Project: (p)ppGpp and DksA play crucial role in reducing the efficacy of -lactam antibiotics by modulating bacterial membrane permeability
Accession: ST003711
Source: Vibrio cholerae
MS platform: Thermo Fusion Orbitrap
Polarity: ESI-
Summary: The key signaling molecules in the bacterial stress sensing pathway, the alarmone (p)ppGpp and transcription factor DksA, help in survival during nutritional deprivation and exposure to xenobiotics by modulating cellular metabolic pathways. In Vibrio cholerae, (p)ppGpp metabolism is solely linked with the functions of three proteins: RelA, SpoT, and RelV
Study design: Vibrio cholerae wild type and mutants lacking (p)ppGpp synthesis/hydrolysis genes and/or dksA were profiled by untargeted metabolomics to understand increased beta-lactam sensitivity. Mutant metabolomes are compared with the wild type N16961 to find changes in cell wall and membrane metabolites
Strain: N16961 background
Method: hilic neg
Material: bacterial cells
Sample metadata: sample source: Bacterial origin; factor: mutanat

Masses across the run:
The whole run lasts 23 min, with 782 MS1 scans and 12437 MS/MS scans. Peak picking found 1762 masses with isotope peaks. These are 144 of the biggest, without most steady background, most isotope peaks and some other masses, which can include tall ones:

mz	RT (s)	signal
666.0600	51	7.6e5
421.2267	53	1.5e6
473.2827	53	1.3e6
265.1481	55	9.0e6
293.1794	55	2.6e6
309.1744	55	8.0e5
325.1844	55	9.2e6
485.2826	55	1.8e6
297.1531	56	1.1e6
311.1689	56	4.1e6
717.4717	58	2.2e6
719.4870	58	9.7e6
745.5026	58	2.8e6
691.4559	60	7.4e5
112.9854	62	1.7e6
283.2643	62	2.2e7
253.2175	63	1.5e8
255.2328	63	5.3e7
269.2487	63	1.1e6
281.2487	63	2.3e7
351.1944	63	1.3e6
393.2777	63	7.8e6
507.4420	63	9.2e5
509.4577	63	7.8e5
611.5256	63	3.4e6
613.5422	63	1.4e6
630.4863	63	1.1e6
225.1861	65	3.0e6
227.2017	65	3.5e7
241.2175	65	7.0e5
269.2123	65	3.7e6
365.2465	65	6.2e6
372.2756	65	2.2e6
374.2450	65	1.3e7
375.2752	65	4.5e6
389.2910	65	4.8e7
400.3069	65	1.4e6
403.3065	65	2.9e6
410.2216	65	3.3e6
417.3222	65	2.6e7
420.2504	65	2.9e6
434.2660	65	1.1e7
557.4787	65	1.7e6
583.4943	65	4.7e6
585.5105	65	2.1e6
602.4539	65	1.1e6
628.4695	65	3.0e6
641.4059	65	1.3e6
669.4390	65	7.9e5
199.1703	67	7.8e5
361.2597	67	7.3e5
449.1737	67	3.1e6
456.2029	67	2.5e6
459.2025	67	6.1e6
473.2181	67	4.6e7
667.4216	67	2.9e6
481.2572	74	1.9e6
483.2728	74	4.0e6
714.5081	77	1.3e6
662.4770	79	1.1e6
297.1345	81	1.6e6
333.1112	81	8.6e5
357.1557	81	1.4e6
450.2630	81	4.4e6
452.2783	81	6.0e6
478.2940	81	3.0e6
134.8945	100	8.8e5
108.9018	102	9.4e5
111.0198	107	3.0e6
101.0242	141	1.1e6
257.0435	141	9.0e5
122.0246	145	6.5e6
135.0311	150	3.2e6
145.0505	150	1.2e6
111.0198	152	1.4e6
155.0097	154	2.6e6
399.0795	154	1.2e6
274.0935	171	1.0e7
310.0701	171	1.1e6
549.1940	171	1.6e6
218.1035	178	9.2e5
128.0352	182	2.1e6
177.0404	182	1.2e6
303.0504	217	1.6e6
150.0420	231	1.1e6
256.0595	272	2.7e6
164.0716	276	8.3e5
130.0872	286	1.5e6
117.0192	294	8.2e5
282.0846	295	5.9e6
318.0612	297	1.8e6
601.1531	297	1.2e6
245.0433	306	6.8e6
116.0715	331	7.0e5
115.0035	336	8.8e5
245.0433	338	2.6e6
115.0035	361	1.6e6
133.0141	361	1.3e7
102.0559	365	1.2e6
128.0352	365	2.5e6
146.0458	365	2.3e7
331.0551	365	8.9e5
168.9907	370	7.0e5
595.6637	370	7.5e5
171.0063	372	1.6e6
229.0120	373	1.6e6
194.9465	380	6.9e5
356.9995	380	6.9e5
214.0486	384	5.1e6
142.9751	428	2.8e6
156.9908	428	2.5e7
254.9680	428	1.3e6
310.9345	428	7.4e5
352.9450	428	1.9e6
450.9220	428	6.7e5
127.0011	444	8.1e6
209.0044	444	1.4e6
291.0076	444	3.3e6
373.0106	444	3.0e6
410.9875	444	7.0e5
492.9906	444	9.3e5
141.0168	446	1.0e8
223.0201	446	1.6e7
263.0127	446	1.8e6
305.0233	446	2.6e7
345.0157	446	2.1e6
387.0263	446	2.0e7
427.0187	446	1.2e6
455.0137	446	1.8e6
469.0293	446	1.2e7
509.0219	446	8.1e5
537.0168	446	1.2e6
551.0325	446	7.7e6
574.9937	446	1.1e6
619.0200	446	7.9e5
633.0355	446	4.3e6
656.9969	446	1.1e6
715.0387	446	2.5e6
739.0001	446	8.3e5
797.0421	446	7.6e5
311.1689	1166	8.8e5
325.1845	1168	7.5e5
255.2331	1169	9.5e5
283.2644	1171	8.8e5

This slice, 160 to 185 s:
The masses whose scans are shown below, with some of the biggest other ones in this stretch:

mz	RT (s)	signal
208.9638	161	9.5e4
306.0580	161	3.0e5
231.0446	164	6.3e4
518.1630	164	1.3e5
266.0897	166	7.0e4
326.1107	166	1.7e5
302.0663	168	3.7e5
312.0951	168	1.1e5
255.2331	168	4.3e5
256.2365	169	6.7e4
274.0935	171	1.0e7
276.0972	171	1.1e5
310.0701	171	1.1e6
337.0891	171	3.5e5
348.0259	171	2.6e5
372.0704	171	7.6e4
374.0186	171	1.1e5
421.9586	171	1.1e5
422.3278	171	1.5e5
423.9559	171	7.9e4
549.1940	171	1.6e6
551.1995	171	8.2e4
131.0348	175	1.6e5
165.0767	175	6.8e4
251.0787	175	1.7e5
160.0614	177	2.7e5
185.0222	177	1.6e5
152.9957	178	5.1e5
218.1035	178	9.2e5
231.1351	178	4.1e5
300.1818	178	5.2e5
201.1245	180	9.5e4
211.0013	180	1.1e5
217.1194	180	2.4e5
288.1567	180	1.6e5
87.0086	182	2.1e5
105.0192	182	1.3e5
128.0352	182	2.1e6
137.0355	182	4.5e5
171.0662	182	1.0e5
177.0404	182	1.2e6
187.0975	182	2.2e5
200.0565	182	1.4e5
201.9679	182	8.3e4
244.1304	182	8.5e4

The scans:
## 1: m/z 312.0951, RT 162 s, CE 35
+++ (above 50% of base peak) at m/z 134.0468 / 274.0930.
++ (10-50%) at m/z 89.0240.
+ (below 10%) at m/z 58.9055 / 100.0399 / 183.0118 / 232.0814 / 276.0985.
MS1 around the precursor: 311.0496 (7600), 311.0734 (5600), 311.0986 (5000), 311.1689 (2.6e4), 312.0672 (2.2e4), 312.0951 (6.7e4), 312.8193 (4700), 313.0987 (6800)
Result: The ion is C11H14N5O6-.
Peak formulas, by exact mass:
134.0468 = C5H4N5- loss of C6H10O6
89.0240 = C3H5O3-

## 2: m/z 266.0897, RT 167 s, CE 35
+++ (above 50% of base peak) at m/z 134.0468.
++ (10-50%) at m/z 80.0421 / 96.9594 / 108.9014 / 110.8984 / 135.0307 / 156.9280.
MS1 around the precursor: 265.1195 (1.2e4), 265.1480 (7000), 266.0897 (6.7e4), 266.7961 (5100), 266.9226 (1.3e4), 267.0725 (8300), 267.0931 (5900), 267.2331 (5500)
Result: Appears at about the same time as scan 1, and together they fit one molecule, C10H13N5O4, as [M+HCOO]- there and [M-H]- here. [M-H]- of C10H13N5O4; a weak lead is Adenosine, Nc1ncnc2c1ncn2C1OC(CO)C(O)C1O or something close to it.
Peak formulas, by exact mass:
135.0307 = C5H3N4O- loss of C5H9NO3
134.0468 = C5H4N5- loss of C5H8O4
Structure candidates for C10H13N5O4 [M-H]-, most likely first:
Adenosine, Nc1ncnc2c1ncn2C1OC(CO)C(O)C1O: 0.32
4-(6-aminopurin-9-yl)-2-(hydroxymethyl)oxolane-3,4-diol, Nc1ncnc2c1ncn2C1(O)COC(CO)C1O: 0.06
none of these: 0.62

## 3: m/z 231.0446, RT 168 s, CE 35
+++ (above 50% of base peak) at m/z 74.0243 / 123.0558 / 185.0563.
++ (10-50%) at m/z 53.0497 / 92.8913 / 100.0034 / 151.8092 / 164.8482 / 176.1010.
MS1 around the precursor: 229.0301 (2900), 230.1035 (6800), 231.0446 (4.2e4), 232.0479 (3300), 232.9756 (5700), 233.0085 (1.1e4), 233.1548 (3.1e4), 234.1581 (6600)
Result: Likely formula C8H12N2O4S ([M-H]-, ion C8H11N2O4S-). Class: Carboxylic acids and derivatives. This scan alone may not settle the call.
Peak formulas, by exact mass:
185.0563 = C7H9N2O4- loss of CH2S
123.0558 = C6H7N2O- loss of C2H4O3S
100.0034 = C3H2NO3- loss of C5H9NOS
74.0243 = C2H4NO2- loss of C6H7NO2S

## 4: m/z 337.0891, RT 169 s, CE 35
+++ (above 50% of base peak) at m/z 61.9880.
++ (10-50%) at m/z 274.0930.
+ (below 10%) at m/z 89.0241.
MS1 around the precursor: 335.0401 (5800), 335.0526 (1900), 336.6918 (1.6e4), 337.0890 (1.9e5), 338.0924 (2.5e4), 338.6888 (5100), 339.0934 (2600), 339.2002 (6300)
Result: Best ion formula, uncertain: C11H17N2O10-.
Peak formulas, by exact mass:
89.0241 = C3H5O3-

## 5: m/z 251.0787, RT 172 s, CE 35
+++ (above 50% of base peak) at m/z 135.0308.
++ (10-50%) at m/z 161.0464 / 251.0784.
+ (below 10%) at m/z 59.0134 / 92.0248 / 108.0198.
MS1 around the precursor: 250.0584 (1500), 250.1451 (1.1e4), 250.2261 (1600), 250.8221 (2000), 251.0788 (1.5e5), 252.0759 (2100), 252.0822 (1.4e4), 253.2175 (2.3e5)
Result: Likely Deoxyinosine, O=c1[nH]cnc2c1ncn2C1CC(O)C(CO)O1 (C10H12N4O4, [M-H]-). Class: Purine nucleosides.
Peak formulas, by exact mass:
251.0784 = precursor
161.0464 = C7H5N4O- loss of C3H6O3
135.0308 = C5H3N4O- (*n1cnc2c(=O)[nH]cnc21)
108.0198 = C4H2N3O- loss of C6H9NO3
92.0248 = C4H2N3- loss of C6H9NO4
Structure candidates for C10H12N4O4 [M-H]-, most likely first:
Deoxyinosine, O=c1[nH]cnc2c1ncn2C1CC(O)C(CO)O1: 0.77
none of these: 0.23

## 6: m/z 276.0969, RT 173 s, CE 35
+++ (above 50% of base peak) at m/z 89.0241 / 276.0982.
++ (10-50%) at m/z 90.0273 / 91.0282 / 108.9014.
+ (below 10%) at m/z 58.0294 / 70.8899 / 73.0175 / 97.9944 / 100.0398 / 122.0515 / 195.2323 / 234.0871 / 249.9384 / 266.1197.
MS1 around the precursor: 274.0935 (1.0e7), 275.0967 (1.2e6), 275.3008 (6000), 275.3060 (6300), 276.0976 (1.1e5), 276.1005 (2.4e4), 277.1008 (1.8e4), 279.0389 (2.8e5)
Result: Ranked ion formulas (unconfirmed): C6H19N3O7P-, score 0.10. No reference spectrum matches.

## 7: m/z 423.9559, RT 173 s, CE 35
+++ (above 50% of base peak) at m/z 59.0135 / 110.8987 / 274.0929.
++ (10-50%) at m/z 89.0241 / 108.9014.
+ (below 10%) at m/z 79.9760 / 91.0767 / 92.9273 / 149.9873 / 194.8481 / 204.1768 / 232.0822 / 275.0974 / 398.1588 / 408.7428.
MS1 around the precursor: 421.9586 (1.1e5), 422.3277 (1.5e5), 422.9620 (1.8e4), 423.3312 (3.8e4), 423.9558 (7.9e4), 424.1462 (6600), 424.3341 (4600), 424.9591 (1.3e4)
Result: No confident formula. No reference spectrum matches.

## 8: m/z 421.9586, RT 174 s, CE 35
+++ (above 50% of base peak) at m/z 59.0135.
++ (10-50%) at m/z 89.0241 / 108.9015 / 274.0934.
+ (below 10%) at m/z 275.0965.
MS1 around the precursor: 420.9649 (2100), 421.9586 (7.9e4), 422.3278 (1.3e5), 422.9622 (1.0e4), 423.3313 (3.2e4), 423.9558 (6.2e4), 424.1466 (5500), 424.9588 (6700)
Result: No confident formula. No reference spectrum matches. The spectrum may be mixed.

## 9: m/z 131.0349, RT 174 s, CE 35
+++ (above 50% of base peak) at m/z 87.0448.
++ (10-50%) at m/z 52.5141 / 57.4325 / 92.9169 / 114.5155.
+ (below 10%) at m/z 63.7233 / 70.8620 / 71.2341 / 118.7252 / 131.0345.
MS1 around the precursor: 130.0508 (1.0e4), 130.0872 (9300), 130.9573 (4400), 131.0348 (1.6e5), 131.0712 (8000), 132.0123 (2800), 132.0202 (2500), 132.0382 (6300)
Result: Likely formula C5H8O4 ([M-H]-, ion C5H7O4-). This scan alone may not settle the call.
Peak formulas, by exact mass:
131.0345 = precursor
87.0448 = C4H7O2- loss of CO2
Structure candidates for C5H8O4 [M-H]-, most likely first:
2-hydroxy-2-methyl-3-oxobutanoic acid, CC(=O)C(C)(O)C(=O)O: 0.09
Glutaric acid, O=C(O)CCCC(=O)O: 0.09
Dimethylmalonic acid, CC(C)(C(=O)O)C(=O)O: 0.08
none of these: 0.74

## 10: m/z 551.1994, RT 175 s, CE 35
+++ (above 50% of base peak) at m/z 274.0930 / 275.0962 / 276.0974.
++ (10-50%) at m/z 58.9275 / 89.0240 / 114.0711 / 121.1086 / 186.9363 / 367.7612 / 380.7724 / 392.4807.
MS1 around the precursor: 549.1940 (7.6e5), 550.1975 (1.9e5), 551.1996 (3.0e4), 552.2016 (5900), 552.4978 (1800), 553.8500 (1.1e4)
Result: The ion at 275.0962 would be the monomer if this is a proton-bound dimer. Ranked ion formulas (unconfirmed): C24H31N4O11-, score 0.32. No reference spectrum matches.

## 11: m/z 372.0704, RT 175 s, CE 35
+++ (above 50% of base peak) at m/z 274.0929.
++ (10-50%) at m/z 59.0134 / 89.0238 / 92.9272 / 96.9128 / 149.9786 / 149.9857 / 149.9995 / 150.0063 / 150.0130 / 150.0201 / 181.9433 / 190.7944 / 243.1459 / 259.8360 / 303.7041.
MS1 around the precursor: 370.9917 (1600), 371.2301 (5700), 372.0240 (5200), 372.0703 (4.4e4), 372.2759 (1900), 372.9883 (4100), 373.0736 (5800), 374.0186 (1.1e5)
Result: Precursor loses H3PO4 to 274.0929. No confident formula. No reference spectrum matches.

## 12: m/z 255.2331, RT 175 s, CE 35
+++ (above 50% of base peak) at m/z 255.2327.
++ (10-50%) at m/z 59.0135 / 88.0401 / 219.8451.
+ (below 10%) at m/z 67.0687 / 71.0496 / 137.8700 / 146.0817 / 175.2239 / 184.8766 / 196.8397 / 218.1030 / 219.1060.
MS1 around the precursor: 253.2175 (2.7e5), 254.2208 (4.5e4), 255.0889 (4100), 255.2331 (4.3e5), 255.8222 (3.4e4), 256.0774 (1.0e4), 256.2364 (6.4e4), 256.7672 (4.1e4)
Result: Likely formula C16H32O2 ([M-H]-, ion C16H31O2-).

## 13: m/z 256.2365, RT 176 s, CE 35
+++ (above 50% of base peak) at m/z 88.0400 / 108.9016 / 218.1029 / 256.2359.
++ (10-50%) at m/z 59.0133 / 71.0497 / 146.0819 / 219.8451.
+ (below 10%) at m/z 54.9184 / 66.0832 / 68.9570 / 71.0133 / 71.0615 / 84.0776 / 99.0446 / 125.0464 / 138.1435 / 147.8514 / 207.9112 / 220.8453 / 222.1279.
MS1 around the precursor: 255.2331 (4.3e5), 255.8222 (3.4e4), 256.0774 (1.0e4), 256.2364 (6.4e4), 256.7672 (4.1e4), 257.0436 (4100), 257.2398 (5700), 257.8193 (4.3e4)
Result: The ion is C16H31O2-. The selected precursor is its M+1 isotope peak. The spectrum may be mixed.

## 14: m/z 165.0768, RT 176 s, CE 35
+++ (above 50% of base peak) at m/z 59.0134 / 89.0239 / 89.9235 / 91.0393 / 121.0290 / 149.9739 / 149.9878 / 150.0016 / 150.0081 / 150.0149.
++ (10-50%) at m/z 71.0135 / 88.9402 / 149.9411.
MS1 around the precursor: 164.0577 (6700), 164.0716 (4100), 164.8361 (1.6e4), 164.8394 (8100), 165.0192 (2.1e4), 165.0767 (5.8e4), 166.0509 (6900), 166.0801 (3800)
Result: The ion is C6H13O5-. Some main peaks are unassigned, so the spectrum may be mixed.

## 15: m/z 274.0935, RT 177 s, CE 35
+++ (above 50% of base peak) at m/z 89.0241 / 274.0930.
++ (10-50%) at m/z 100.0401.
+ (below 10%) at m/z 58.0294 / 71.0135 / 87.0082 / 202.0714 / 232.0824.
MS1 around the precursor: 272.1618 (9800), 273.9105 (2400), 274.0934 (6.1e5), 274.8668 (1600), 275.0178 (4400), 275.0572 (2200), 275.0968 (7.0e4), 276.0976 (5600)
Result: The ion is C11H16NO7-. Possibly formed in the source.
Peak formulas, by exact mass:
274.0930 = precursor
232.0824 = C9H14NO6- loss of C2H2O
202.0714 = C8H12NO5- loss of C3H4O2
100.0401 = C4H6NO2- loss of C7H10O5
89.0241 = C3H5O3- loss of C8H11NO4
71.0135 = C3H3O2-
58.0294 = C2H4NO-

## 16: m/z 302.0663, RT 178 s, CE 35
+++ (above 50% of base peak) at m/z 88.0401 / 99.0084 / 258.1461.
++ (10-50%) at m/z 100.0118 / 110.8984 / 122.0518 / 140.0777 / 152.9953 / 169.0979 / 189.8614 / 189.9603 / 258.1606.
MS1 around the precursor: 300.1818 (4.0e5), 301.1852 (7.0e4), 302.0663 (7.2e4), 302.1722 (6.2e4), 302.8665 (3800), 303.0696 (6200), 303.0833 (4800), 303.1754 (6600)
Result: Elutes with scan 2, and the two masses fit one molecule, C10H13N5O4, as [M-H]- there and [M+Cl]- here. The ion is then C10H13ClN5O4-.
Peak formulas, by exact mass:
169.0979 = C8H13N2O2- loss of C2ClN3O2
152.9953 = C4H6ClO4- loss of C6H7N5
99.0084 = C4H3O3-
88.0401 = C3H6NO2-

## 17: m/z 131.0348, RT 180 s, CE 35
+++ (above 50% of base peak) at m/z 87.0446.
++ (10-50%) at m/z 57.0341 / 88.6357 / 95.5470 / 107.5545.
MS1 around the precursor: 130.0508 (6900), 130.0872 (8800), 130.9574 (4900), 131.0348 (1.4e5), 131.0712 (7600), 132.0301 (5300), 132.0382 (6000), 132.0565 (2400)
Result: The ion is C5H7O4-.
Peak formulas, by exact mass:
87.0446 = C4H7O2- loss of CO2
57.0341 = C3H5O- loss of C2H2O3
Structure candidates for C5H8O4 [M-H]-, most likely first:
2-hydroxy-2-methyl-3-oxobutanoic acid, CC(=O)C(C)(O)C(=O)O: 0.13
Dimethylmalonic acid, CC(C)(C(=O)O)C(=O)O: 0.11
none of these: 0.76

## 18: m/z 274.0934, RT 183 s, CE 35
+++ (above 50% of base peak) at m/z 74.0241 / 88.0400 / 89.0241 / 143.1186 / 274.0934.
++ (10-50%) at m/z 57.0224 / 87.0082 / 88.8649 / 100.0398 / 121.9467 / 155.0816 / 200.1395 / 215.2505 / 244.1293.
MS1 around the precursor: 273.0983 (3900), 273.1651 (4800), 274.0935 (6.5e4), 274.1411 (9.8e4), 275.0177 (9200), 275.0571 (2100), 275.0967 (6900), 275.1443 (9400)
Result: Likely formula C11H17NO7 ([M-H]-, ion C11H16NO7-).
Peak formulas, by exact mass:
274.0934 = precursor
100.0398 = C4H6NO2- loss of C7H10O5
89.0241 = C3H5O3- loss of C8H11NO4
88.0400 = C3H6NO2- loss of C8H10O5
87.0082 = C3H3O3- loss of C8H13NO4
74.0241 = C2H4NO2-
Structure candidates for C11H17NO7 [M-H]-, most likely first:
CC(O)=NC1C2OCC(O2)C(O)C1OC(C)C(=O)O: 0.39
CC(=O)NC1C2COC(O2)C(O)C1OC(C)C(=O)O: 0.05
none of these: 0.56

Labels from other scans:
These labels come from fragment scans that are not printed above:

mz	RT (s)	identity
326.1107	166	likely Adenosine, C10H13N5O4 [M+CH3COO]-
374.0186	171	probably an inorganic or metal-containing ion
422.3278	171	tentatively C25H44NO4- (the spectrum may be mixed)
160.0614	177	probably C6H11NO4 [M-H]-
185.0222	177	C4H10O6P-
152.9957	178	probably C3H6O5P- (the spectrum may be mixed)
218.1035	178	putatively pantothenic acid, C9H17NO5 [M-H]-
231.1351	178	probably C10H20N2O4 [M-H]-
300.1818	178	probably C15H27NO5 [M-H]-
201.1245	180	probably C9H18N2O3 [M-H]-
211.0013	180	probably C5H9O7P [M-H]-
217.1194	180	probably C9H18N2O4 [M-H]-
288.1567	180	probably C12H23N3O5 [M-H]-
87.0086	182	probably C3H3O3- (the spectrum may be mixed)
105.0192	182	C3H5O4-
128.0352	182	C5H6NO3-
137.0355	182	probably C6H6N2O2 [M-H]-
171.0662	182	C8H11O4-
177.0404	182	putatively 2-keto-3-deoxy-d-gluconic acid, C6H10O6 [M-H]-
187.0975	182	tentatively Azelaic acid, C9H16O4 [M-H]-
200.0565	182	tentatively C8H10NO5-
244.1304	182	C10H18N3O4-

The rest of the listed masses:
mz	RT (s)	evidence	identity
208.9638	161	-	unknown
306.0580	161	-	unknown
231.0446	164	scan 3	probably C8H12N2O4S [M-H]-
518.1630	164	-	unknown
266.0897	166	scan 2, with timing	probably [M-H]- of the molecule that gives 326.1107 (likely Adenosine)
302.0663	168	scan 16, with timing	probably [M+Cl]- of the molecule that gives 326.1107 (likely Adenosine)
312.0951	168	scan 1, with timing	probably [M+HCOO]- of the molecule that gives 326.1107 (likely Adenosine)
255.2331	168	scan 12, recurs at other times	probably C16H32O2 [M-H]- (perhaps background, or a peak's tail)
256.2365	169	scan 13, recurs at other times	perhaps an isotope peak of C16H31O2- (perhaps background, or a peak's tail)
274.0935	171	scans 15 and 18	probably C11H17NO7 [M-H]-
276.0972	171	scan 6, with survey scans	probably an isotope peak of 274.0935
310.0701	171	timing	probably [M+Cl]- of the molecule that gives 274.0935 (C11H17NO7)
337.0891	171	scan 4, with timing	probably [M+NO3]- of the molecule that gives 274.0935 (C11H17NO7)
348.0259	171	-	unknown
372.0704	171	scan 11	unknown
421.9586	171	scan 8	unknown
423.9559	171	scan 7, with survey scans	probably an isotope peak of 421.9586
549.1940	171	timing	probably [2M-H]- of the molecule that gives 274.0935 (C11H17NO7)
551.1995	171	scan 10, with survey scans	probably an isotope peak of 549.1940
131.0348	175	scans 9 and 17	probably C5H8O4 [M-H]-
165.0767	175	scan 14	probably C6H13O5- (the spectrum may be mixed)
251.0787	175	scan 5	likely Deoxyinosine, C10H12N4O4 [M-H]-
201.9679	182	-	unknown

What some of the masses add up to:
- At 166 s, 4 masses probably come from one molecule, likely Adenosine (C10H13N5O4): 326.1107 [M+CH3COO]-, 266.0897 [M-H]-, 312.0951 [M+HCOO]- and 302.0663 [M+Cl]-.
- At 171 s, 4 masses probably come from one molecule, C11H17NO7: 274.0935 [M-H]-, 310.0701 [M+Cl]-, 337.0891 [M+NO3]- and 549.1940 [2M-H]-.